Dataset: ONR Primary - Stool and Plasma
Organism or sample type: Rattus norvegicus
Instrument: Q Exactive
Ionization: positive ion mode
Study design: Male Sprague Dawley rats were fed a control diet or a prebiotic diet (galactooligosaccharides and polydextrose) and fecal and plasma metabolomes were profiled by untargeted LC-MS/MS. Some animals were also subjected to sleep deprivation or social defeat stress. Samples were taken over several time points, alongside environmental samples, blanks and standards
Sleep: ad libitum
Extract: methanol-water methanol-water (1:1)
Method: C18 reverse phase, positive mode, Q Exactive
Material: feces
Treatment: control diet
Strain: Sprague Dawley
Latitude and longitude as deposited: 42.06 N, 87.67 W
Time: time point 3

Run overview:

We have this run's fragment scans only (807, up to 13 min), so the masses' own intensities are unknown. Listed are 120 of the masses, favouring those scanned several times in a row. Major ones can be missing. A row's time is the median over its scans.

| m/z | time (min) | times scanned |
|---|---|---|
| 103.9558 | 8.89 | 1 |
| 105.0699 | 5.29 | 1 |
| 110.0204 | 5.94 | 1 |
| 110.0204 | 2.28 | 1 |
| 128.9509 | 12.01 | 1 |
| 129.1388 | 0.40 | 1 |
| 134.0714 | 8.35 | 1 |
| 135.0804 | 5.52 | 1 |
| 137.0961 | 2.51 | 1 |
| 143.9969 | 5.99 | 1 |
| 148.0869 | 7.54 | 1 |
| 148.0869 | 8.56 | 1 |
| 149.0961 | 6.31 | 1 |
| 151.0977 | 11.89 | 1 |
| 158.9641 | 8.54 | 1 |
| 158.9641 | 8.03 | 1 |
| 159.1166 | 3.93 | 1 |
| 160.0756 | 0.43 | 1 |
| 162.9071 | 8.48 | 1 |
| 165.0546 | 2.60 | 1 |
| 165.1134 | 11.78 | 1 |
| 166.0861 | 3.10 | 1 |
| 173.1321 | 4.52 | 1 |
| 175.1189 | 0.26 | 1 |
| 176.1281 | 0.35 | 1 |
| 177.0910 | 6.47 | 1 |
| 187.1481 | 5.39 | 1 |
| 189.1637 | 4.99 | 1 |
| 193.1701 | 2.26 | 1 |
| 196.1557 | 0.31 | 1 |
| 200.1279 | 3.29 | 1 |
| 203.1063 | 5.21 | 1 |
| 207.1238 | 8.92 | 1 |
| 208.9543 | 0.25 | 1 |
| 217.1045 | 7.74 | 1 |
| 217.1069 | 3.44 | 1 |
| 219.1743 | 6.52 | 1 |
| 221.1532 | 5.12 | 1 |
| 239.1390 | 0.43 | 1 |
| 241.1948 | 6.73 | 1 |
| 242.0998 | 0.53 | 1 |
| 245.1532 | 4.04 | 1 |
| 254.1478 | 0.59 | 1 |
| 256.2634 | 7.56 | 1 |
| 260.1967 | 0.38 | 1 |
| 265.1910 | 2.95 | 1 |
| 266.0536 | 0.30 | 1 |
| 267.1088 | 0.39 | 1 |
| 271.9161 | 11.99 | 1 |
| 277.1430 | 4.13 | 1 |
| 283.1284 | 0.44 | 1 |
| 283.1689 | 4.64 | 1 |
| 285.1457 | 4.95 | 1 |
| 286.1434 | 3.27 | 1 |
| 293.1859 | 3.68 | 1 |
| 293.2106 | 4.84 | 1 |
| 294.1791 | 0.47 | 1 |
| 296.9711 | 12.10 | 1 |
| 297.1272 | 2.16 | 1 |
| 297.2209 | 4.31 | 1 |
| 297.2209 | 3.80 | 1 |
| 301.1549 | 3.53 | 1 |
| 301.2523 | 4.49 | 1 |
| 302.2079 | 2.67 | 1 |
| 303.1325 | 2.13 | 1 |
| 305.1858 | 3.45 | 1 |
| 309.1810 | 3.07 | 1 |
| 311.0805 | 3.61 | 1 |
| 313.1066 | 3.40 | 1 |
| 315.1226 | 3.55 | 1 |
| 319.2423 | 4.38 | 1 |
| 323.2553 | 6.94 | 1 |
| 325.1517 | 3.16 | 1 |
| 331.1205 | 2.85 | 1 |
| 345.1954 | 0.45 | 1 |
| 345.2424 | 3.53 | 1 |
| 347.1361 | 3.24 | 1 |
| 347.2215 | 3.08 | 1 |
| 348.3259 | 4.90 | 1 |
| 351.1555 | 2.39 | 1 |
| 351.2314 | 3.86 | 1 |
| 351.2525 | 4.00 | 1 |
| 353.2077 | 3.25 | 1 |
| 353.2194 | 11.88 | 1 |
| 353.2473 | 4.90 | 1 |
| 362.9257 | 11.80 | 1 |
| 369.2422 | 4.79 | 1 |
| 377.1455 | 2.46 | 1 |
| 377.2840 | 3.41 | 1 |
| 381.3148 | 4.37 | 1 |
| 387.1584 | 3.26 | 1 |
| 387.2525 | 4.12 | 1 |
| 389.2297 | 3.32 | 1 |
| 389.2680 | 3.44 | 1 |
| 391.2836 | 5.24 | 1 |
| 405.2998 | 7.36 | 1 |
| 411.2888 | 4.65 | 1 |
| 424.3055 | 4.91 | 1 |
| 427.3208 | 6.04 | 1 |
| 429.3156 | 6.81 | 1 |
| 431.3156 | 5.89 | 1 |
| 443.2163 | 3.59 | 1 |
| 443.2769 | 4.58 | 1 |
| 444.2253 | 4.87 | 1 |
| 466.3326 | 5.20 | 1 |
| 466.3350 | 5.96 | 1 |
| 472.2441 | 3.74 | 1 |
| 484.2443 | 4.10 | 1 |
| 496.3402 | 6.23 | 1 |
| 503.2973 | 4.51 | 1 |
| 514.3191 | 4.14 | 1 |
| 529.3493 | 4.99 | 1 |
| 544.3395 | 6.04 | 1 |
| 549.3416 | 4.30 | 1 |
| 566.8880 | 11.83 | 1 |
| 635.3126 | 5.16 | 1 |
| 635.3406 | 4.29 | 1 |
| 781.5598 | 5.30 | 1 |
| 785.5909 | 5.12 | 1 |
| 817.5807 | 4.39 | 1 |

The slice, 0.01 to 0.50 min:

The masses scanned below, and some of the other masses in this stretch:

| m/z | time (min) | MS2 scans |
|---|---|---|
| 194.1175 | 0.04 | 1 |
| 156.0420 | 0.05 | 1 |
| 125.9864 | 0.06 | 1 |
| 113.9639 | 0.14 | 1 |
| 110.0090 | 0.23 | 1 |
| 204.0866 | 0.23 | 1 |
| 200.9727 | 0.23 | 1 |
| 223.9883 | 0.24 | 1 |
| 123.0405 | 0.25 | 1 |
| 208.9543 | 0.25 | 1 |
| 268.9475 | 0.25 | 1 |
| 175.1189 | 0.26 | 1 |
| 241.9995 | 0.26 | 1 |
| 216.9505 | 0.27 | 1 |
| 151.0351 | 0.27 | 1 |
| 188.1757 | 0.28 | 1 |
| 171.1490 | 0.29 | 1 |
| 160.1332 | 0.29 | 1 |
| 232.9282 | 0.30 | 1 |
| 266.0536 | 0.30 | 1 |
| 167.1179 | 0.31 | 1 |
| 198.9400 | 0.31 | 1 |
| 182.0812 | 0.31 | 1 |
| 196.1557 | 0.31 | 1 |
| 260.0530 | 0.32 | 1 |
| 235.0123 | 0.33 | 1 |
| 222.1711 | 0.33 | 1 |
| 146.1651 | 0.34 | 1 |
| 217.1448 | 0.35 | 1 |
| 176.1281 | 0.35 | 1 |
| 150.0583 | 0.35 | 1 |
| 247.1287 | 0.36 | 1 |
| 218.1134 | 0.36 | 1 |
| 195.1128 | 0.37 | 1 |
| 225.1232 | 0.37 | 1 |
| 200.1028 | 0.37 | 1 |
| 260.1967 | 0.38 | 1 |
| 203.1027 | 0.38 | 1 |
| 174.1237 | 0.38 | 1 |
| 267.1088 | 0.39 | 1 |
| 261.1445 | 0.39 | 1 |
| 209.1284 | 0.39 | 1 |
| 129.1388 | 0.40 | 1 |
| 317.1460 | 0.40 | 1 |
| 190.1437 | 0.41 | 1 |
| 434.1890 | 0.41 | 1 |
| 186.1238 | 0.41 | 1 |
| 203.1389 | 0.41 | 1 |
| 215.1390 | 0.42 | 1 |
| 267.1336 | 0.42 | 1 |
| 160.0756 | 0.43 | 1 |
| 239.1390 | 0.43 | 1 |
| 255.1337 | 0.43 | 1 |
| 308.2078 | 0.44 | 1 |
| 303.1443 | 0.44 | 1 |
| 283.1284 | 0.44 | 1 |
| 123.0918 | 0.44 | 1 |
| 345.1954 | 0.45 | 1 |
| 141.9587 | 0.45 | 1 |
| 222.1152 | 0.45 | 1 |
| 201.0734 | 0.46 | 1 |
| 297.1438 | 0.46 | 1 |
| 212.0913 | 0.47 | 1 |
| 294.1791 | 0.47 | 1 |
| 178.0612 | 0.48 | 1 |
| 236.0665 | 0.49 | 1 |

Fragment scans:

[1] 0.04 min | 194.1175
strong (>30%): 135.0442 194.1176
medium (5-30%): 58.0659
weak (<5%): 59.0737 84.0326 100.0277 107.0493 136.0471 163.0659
Tentatively (4-carboxyphenyl)methyl-trimethylazanium, C[N+](C)(C)Cc1ccc(C(=O)O)cc1 (C11H16NO2, [M]+). Confidence 0.57.
Fragment ions: 58.0659 = C3H8N+ | 135.0442 = C8H7O2+ (loss of C3H9N) | 194.1176 = C11H16NO2+ (precursor)
Chance of each structure for C11H16NO2 [M]+: (4-carboxyphenyl)methyl-trimethylazanium, C[N+](C)(C)Cc1ccc(C(=O)O)cc1: 0.57 | (3-carboxyphenyl)methyl-trimethylazanium, C[N+](C)(C)Cc1cccc(C(=O)O)c1: 0.06 | not listed: 0.37

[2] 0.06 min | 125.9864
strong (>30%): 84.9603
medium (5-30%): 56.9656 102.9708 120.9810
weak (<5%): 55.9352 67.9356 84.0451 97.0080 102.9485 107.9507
Probably not a sample metabolite as such: calcium adduct ion, CaC3H4NO2+. Confidence 0.65.

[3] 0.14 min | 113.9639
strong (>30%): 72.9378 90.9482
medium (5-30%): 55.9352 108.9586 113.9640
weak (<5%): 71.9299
Probably not a sample metabolite as such: iron adduct ion, FeC2H4NO+. Confidence 0.97.

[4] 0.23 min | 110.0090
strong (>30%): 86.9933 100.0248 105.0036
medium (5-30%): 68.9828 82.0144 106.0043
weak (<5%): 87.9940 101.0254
Probably not a sample metabolite as such: magnesium adduct ion, MgC3H4NO2+. Confidence 0.96.

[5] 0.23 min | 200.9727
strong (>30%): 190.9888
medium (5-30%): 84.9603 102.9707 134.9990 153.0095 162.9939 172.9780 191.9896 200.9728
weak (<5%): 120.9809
Probably not a sample metabolite as such: calcium adduct ion, CaC8H3NO3+. Confidence 0.93.

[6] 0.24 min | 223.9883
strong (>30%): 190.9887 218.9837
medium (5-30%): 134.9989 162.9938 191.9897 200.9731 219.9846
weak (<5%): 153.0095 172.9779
Likely metal adduct ion. Confidence 0.58.

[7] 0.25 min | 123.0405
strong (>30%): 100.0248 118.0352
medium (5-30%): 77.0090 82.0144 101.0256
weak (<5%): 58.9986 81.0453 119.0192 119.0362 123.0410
Probably not a sample metabolite as such: magnesium adduct ion, MgC4H7N2O+. Confidence 0.89.

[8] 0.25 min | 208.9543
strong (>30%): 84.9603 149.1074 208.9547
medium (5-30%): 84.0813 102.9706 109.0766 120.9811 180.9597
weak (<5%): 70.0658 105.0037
Precursor loses CO to 180.9597. No confident formula. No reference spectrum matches.

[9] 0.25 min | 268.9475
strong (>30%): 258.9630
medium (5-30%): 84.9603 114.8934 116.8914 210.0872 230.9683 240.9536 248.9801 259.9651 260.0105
Likely inorganic or metal-containing ion. Confidence 0.65.

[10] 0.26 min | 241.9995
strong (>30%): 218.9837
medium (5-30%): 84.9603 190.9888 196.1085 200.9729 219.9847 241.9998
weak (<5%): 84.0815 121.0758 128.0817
Likely inorganic or metal-containing ion. Confidence 0.80.

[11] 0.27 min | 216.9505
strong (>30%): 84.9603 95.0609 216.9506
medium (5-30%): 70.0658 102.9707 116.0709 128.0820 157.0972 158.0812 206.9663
Likely inorganic or metal-containing ion. This scan alone may not settle the call. Confidence 0.78.

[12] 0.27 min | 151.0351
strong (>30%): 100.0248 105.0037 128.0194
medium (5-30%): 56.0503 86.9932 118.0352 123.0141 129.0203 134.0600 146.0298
Probably not a sample metabolite as such: magnesium adduct ion, MgC5H7N2O2+. Confidence 0.79.

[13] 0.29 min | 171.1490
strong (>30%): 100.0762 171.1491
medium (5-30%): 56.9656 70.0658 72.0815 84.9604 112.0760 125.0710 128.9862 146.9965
The ion is C9H19N2O+. This scan alone may not settle the call. Confidence 0.96.
Fragment ions: 70.0658 = C4H8N+ | 72.0815 = C4H10N+ (loss of C5H9NO) | 100.0762 = C5H10NO+ (loss of C4H9N) | 112.0760 = C6H10NO+ (loss of C3H9N) | 171.1491 = C9H19N2O+ (precursor)

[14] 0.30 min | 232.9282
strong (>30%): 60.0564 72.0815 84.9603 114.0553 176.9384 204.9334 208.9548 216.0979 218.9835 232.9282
Likely inorganic or metal-containing ion. This scan alone may not settle the call. Confidence 0.78.

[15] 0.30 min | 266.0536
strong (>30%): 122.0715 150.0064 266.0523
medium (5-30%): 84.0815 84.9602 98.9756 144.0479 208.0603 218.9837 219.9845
Tentatively Deoxycytidine, N=c1ccn(C2CC(O)C(CO)O2)c(O)n1 (C9H13N3O4, [M+K]+). This scan alone may not settle the call. Confidence 0.55.
Fragment ions: 84.0815 = C5H10N+ | 122.0715 = C6H8N3+ | 150.0064 = C4H5KN3O+ | 266.0523 = C9H13KN3O4+ (precursor)
Chance of each structure for C9H13N3O4 [M+K]+: Deoxycytidine, N=c1ccn(C2CC(O)C(CO)O2)c(O)n1: 0.55 | not listed: 0.45

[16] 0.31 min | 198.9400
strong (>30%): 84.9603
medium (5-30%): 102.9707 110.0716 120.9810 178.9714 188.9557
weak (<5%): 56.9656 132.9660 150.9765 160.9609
Likely inorganic or metal-containing ion. Confidence 0.80.

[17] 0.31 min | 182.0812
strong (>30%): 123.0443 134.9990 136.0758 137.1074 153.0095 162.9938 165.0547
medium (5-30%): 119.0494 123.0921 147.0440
The ion is C9H12NO3+. This scan alone may not settle the call.

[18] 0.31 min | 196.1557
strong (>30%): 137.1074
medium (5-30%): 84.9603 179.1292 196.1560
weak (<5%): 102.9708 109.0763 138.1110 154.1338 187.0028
Likely formula C9H17N5 ([M+H]+, ion C9H18N5+). Confidence 0.87.
Fragment ions: 137.1074 = C8H13N2+ (loss of CH5N3) | 154.1338 = C8H16N3+ (loss of CH2N2) | 179.1292 = C9H15N4+ (loss of NH3) | 196.1560 = C9H18N5+ (precursor)

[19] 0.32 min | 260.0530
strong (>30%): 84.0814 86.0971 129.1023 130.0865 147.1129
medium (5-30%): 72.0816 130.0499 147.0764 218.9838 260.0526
Likely formula C8H15NO6 ([M+K]+, ion C8H15KNO6+). This ion alone may not settle the call. Confidence 0.76.
Fragment ions: 72.0816 = C4H10N+ | 84.0814 = C5H10N+ | 86.0971 = C5H12N+ | 130.0499 = C5H8NO3+ | 130.0865 = C6H12NO2+ | 260.0526 = C8H15KNO6+ (precursor)

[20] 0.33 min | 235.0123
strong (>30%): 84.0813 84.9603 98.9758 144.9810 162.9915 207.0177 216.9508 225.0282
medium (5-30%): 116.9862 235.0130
Probably not a sample metabolite as such: calcium adduct ion, CaC6H11O7+. Confidence 0.51.

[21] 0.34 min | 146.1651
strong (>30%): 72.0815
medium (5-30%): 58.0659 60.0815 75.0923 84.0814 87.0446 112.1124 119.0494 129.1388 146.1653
C7H19N3, seen as [M+H]+. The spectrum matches spermidine, NCCCCNCCCN (MSI level 2).
Fragment ions: 58.0659 = C3H8N+ (loss of C4H12N2) | 72.0815 = C4H10N+ (*CCCCN) | 75.0923 = C3H11N2+ (loss of C4H9N) | 129.1388 = C7H17N2+ (loss of NH3) | 146.1653 = C7H20N3+ (precursor)

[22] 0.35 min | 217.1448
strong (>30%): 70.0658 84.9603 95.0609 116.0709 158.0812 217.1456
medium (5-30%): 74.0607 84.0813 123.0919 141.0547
Fragments with one fitting formula: 123.0919 C7H11N2+, 95.0609 C5H7N2+, 84.0813 C5H10N+, 70.0658 C4H8N+. No confident formula. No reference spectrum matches.

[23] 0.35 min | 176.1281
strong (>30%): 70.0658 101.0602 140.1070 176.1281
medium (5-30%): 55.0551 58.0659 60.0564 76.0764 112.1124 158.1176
Tentatively 5-(2-hydroxypropylamino)pentanoic acid, CC(O)CNCCCCC(=O)O (C8H17NO3, [M+H]+). Confidence 0.62.
Fragment ions: 55.0551 = C4H7+ | 58.0659 = C3H8N+ | 70.0658 = C4H8N+ | 76.0764 = C3H10NO+ | 101.0602 = C5H9O2+ (loss of C3H9NO) | 112.1124 = C7H14N+ (loss of CH2O2 + H2O) | 140.1070 = C8H14NO+ (loss of 2 H2O) | 158.1176 = C8H16NO2+ (loss of H2O) | 176.1281 = C8H18NO3+ (precursor)
Chance of each structure for C8H17NO3 [M+H]+: 5-(2-hydroxypropylamino)pentanoic acid, CC(O)CNCCCCC(=O)O: 0.62 | 5-(3-hydroxypropylamino)pentanoic acid, O=C(O)CCCCNCCCO: 0.09 | not listed: 0.29

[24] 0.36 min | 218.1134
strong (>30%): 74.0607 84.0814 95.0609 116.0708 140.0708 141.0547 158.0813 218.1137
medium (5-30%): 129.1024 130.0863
Likely formula C8H15N3O4 ([M+H]+, ion C8H16N3O4+). Confidence 0.91.
Fragment ions: 74.0607 = C3H8NO+ | 84.0814 = C5H10N+ | 95.0609 = C5H7N2+ | 116.0708 = C5H10NO2+ | 129.1024 = C6H13N2O+ (loss of C2H3NO3) | 130.0863 = C6H12NO2+ (loss of C2H4N2O2) | 140.0708 = C7H10NO2+ (loss of CH6N2O2) | 141.0547 = C7H9O3+ (loss of CH7N3O) | 158.0813 = C7H12NO3+ (loss of CH4N2O) | 218.1137 = C8H16N3O4+ (precursor)

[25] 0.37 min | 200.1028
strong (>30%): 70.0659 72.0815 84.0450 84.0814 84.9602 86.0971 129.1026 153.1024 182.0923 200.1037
Elutes with scan 24, and the two masses fit one molecule, C8H15N3O4, as [M+H]+ there and [M+H-H2O]+ here. That would make the ion C8H14N3O3+.
Fragment ions: 70.0659 = C4H8N+ | 72.0815 = C4H10N+ | 84.0450 = C4H6NO+ | 84.0814 = C5H10N+ | 86.0971 = C5H12N+ | 129.1026 = C6H13N2O+ (loss of C2HNO2) | 182.0923 = C8H12N3O2+ (loss of H2O) | 200.1037 = C8H14N3O3+ (precursor)

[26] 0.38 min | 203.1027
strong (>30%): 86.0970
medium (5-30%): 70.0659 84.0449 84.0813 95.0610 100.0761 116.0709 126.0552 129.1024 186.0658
Likely formula C8H14N2O4 ([M+H]+, ion C8H15N2O4+). Confidence 0.82.
Fragment ions: 70.0659 = C4H8N+ | 84.0449 = C4H6NO+ | 84.0813 = C5H10N+ | 86.0970 = C5H12N+ | 95.0610 = C5H7N2+ | 100.0761 = C5H10NO+ | 116.0709 = C5H10NO2+ (loss of C3H5NO2) | 126.0552 = C6H8NO2+ (loss of C2H7NO2) | 129.1024 = C6H13N2O+ (loss of C2H2O3)

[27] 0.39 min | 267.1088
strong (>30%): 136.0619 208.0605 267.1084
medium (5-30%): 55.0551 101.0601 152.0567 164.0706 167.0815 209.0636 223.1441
Fragments with one fitting formula: 136.0619 C5H6N5+, 101.0601 C5H9O2+. No confident formula. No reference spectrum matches.

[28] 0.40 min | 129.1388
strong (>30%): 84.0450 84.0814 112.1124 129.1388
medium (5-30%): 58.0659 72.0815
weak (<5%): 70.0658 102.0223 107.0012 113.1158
Comes out with scan 21, and together they fit one molecule, C7H19N3, as [M+H]+ there and [M+H-NH3]+ here. The ion is then C7H17N2+.
Fragment ions: 58.0659 = C3H8N+ (loss of C4H9N) | 72.0815 = C4H10N+ (loss of C3H7N) | 84.0814 = C5H10N+ (loss of C2H7N) | 112.1124 = C7H14N+ (loss of NH3) | 129.1388 = C7H17N2+ (precursor)
Chance of each structure for C7H16N2 [M+H]+: 3-pyrrolidin-1-ylpropan-1-amine, NCCCN1CCCC1: 0.13 | 1,5-diazonane, C1CCNCCCNC1: 0.05 | not listed: 0.82

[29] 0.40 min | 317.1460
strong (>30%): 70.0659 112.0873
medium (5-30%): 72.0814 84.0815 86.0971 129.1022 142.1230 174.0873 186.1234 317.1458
Fragments with one fitting formula: 174.0873 C6H12N3O3+, 142.1230 C8H16NO+, 129.1022 C6H13N2O+, 112.0873 C5H10N3+, 86.0971 C5H12N+, 84.0815 C5H10N+, 72.0814 C4H10N+, 70.0659 C4H8N+. Candidate ion formulas, none certain: C13H25N4OS2+, score 0.08. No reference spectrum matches.

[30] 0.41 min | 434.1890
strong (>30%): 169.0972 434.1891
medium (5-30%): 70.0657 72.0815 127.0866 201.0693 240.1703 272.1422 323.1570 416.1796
Likely formula C17H31N5O4S2 ([M+H]+, ion C17H32N5O4S2+). Confidence 0.87.
Fragment ions: 70.0657 = C4H8N+ | 72.0815 = C4H10N+ | 127.0866 = C6H11N2O+ | 169.0972 = C8H13N2O2+ | 240.1703 = C12H22N3O2+ | 272.1422 = C12H22N3O2S+ | 323.1570 = C12H27N4O2S2+ | 416.1796 = C17H30N5O3S2+ (loss of H2O) | 434.1891 = C17H32N5O4S2+ (precursor)

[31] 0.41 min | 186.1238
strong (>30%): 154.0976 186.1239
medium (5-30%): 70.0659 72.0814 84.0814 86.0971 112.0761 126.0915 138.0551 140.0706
Tentative composition C8H16N3O2+. This scan alone may not settle the call. Confidence 0.79.
Fragment ions: 70.0659 = C4H8N+ | 72.0814 = C4H10N+ | 84.0814 = C5H10N+ | 86.0971 = C5H12N+ | 112.0761 = C6H10NO+ (loss of C2H6N2O) | 126.0915 = C7H12NO+ (loss of CH4N2O) | 140.0706 = C7H10NO2+ (loss of CH6N2) | 154.0976 = C7H12N3O+ (loss of CH4O) | 186.1239 = C8H16N3O2+ (precursor)

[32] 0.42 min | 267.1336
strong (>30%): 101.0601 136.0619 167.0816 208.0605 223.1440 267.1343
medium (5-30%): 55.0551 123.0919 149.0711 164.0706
Tentative composition C13H19N2O4+. This scan alone may not settle the call. Confidence 0.80.
Fragment ions: 55.0551 = C4H7+ | 101.0601 = C5H9O2+ | 123.0919 = C7H11N2+ | 149.0711 = C8H9N2O+ | 164.0706 = C9H10NO2+ | 167.0816 = C8H11N2O2+ | 208.0605 = C10H10NO4+ (loss of C3H9N) | 223.1440 = C12H19N2O2+ (loss of CO2) | 267.1343 = C13H19N2O4+ (precursor)

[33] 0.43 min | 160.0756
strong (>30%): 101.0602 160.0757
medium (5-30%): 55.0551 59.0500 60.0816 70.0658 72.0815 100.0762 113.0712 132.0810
Likely formula C10H9NO ([M+H]+, ion C10H10NO+).

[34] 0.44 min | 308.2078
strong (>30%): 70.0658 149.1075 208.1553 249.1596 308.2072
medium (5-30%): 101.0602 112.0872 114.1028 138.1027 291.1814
Precursor loses NH3 to 291.1814. Candidate ion formulas, none certain: C15H26N5O2+, score 0.74. If right, neutral C15H25N5O2, [M+H]+. If C15H26N5O2+: assigned ions: 291.1814 C15H23N4O2+, 249.1596 C14H21N2O2+, 208.1553 C10H18N5+, 149.1075 C9H13N2+, 138.1027 C7H12N3+, 114.1028 C5H12N3+, 112.0872 C5H10N3+, 101.0602 C5H9O2+, 70.0658 C4H8N+. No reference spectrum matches.

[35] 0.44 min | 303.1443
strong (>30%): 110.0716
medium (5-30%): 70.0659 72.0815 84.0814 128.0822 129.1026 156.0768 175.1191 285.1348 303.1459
Likely formula C15H18N4O3 ([M+H]+, ion C15H19N4O3+). Confidence 0.88.
Fragment ions: 70.0659 = C4H8N+ | 72.0815 = C4H10N+ | 84.0814 = C5H10N+ | 110.0716 = C5H8N3+ | 128.0822 = C5H10N3O+ | 129.1026 = C6H13N2O+ | 156.0768 = C6H10N3O2+ | 285.1348 = C15H17N4O2+ (loss of H2O) | 303.1459 = C15H19N4O3+ (precursor)
Chance of each structure for C15H18N4O3 [M+H]+: Histidinyl-Phenylalanine, NC(Cc1cnc[nH]1)C(=O)NC(Cc1ccccc1)C(=O)O: 0.16 | Phe-his, NC(Cc1ccccc1)C(=O)NC(Cc1cnc[nH]1)C(=O)O: 0.06 | not listed: 0.78

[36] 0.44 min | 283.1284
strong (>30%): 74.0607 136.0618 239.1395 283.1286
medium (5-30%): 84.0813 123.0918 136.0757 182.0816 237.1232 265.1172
The ion is C13H19N2O5+. Confidence 0.99. Class: Carboxylic acids and derivatives.
Fragment ions: 74.0607 = C3H8NO+ | 84.0813 = C5H10N+ | 123.0918 = C7H11N2+ | 136.0757 = C8H10NO+ | 182.0816 = C9H12NO3+ | 237.1232 = C12H17N2O3+ (loss of CH2O2) | 239.1395 = C12H19N2O3+ (loss of CO2) | 283.1286 = C13H19N2O5+ (precursor)

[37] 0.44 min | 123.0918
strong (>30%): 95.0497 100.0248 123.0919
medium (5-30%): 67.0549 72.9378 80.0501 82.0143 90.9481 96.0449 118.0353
Tentative composition C7H11N2+. This spectrum alone may not be enough to confirm it. Some main peaks are unassigned, so the spectrum may be mixed.

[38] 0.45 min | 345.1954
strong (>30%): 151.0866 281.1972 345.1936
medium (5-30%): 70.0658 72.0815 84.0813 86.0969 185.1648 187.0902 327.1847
Precursor loses H2O to 327.1847. Candidate ion formulas, none certain: C15H29N4O3S+, score 0.79. If right, neutral C15H28N4O3S, [M+H]+. If C15H29N4O3S+: peaks explained: 327.1847 C15H27N4O2S+, 281.1972 C14H25N4O2+, 187.0902 C8H15N2OS+, 185.1648 C10H21N2O+, 151.0866 C8H11N2O+, 86.0969 C5H12N+, 84.0813 C5H10N+, 72.0815 C4H10N+, 70.0658 C4H8N+. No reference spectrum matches.

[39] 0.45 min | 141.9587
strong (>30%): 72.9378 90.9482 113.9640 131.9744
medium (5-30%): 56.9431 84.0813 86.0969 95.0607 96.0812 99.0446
Probably not a sample metabolite as such: iron adduct ion, FeC3H4NO2+. Confidence 0.97.

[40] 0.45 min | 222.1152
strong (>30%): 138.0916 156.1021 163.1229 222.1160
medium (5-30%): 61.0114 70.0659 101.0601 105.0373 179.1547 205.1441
Likely formula C9H19NO3S ([M+H]+, ion C9H20NO3S+). Confidence 0.91.
Fragment ions: 61.0114 = C2H5S+ | 70.0659 = C4H8N+ | 101.0601 = C5H9O2+ | 105.0373 = C4H9OS+ | 138.0916 = C8H12NO+ | 156.1021 = C8H14NO2+ | 222.1160 = C9H20NO3S+ (precursor)

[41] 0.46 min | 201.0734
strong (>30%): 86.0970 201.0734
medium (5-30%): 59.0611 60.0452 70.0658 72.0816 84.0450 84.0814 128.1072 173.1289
Fragments with one fitting formula: 84.0450 C4H6NO+, 70.0658 C4H8N+, 59.0611 C2H7N2+. No confident formula. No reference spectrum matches.

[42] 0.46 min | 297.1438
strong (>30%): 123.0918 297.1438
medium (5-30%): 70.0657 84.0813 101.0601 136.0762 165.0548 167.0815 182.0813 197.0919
Likely formula C14H20N2O5 ([M+H]+, ion C14H21N2O5+). This scan alone may not settle the call. Confidence 0.79.
Fragment ions: 70.0657 = C4H8N+ | 84.0813 = C5H10N+ | 101.0601 = C5H9O2+ | 123.0918 = C7H11N2+ | 136.0762 = C8H10NO+ | 165.0548 = C9H9O3+ | 167.0815 = C8H11N2O2+ | 182.0813 = C9H12NO3+ | 197.0919 = C9H13N2O3+ | 297.1438 = C14H21N2O5+ (precursor)
Chance of each structure for C14H20N2O5 [M+H]+: CC(=O)NC(CCCCn1cc(O)c(=O)cc1C)C(=O)O (in silico): 0.07 | CC(=O)NC(CCCCn1ccc(=O)c(O)c1C)C(=O)O (in silico): 0.03 | not listed: 0.90

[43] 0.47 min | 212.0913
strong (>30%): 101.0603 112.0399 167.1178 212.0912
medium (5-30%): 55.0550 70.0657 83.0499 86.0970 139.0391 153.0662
Likely formula C10H13NO4 ([M+H]+, ion C10H14NO4+). This scan alone may not settle the call. Confidence 0.77.
Fragment ions: 55.0550 = C4H7+ | 70.0657 = C4H8N+ | 83.0499 = C5H7O+ | 101.0603 = C5H9O2+ | 112.0399 = C5H6NO2+ | 139.0391 = C7H7O3+ (loss of C3H7NO) | 212.0912 = C10H14NO4+ (precursor)

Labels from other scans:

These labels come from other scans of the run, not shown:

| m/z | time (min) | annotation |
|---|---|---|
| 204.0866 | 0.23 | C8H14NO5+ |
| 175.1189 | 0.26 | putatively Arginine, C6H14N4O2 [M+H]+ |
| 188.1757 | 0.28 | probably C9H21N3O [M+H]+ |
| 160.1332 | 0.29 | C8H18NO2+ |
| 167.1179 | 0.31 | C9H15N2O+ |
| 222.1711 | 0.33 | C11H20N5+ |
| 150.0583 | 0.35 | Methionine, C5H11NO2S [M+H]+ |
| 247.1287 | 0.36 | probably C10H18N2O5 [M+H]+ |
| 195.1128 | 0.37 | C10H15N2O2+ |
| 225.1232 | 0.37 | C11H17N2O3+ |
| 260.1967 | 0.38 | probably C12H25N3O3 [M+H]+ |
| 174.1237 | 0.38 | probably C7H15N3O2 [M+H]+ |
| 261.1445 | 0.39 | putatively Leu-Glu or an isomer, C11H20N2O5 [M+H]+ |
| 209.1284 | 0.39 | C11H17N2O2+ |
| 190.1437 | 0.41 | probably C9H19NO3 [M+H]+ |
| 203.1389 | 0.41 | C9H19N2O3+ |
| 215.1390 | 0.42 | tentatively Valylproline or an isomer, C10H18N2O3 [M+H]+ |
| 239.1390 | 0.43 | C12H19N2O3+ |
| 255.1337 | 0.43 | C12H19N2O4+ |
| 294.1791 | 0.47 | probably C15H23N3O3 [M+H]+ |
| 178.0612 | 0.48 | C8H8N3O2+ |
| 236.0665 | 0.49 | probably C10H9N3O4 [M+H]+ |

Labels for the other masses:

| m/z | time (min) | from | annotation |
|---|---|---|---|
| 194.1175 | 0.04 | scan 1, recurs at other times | tentatively (4-carboxyphenyl)methyl-trimethylazanium, C11H16NO2 [M]+, usually a lab contaminant (perhaps background, or a peak's tail) |
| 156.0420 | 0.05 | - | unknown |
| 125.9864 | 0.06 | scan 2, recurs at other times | probably a calcium adduct ion (perhaps background, or a peak's tail) |
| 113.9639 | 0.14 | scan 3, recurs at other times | probably an iron adduct ion (perhaps background, or a peak's tail) |
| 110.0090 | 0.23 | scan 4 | probably a magnesium adduct ion |
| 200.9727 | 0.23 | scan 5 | probably a calcium adduct ion |
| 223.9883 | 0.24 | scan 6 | probably a metal adduct ion |
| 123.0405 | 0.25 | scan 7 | probably a magnesium adduct ion |
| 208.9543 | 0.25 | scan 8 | unknown |
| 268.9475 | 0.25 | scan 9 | probably an inorganic or metal-containing ion |
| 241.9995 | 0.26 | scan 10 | probably an inorganic or metal-containing ion |
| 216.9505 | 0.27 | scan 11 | probably an inorganic or metal-containing ion |
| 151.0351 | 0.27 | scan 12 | probably a magnesium adduct ion |
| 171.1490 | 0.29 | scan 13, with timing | probably [M+H-NH3]+ of the molecule that gives 188.1757 (C9H21N3O) |
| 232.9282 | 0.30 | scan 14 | probably an inorganic or metal-containing ion |
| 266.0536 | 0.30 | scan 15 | tentatively Deoxycytidine, C9H13N3O4 [M+K]+ |
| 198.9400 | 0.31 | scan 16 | probably an inorganic or metal-containing ion |
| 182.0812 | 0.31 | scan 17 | probably C9H12NO3+ |
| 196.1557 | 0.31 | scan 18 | probably C9H17N5 [M+H]+ |
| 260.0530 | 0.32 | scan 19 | probably C8H15NO6 [M+K]+ |
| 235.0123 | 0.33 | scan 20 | probably a calcium adduct ion |
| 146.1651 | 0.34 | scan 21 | putatively spermidine, C7H19N3 [M+H]+ |
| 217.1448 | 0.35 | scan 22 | unknown |
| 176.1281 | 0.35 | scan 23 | tentatively 5-(2-hydroxypropylamino)pentanoic acid, C8H17NO3 [M+H]+ |
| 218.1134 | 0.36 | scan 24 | probably C8H15N3O4 [M+H]+ |
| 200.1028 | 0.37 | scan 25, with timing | probably [M+H-H2O]+ of the molecule that gives 218.1134 (C8H15N3O4) |
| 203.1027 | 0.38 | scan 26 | probably C8H14N2O4 [M+H]+ |
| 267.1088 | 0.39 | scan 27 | unknown |
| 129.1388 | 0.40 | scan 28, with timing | probably [M+H-NH3]+ of the molecule that gives 146.1651 (putatively spermidine) |
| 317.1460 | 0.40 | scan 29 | unknown |
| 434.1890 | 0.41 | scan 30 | probably C17H31N5O4S2 [M+H]+ |
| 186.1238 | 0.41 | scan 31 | tentatively C8H16N3O2+ |
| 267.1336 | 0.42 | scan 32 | tentatively C13H19N2O4+ |
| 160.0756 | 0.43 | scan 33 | probably C10H9NO [M+H]+ |
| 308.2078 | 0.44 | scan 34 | unknown |
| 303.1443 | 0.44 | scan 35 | probably C15H18N4O3 [M+H]+ |
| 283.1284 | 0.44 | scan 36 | C13H19N2O5+ |
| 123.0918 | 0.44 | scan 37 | tentatively C7H11N2+ (the spectrum may be mixed) |
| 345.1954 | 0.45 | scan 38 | unknown |
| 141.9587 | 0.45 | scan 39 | probably an iron adduct ion |
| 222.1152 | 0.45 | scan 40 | probably C9H19NO3S [M+H]+ |
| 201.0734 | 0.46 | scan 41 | unknown |
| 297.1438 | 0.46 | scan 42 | probably C14H20N2O5 [M+H]+ |
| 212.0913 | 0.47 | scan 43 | probably C10H13NO4 [M+H]+ |

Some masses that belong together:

- At 0.28 min, 2 masses probably come from one molecule, C9H21N3O: 188.1757 [M+H]+ and 171.1490 [M+H-NH3]+.
- At 0.34 min, 2 masses probably come from one molecule, putatively spermidine (C7H19N3): 146.1651 [M+H]+ and 129.1388 [M+H-NH3]+.
- At 0.36 min, 2 masses probably come from one molecule, C8H15N3O4: 218.1134 [M+H]+ and 200.1028 [M+H-H2O]+.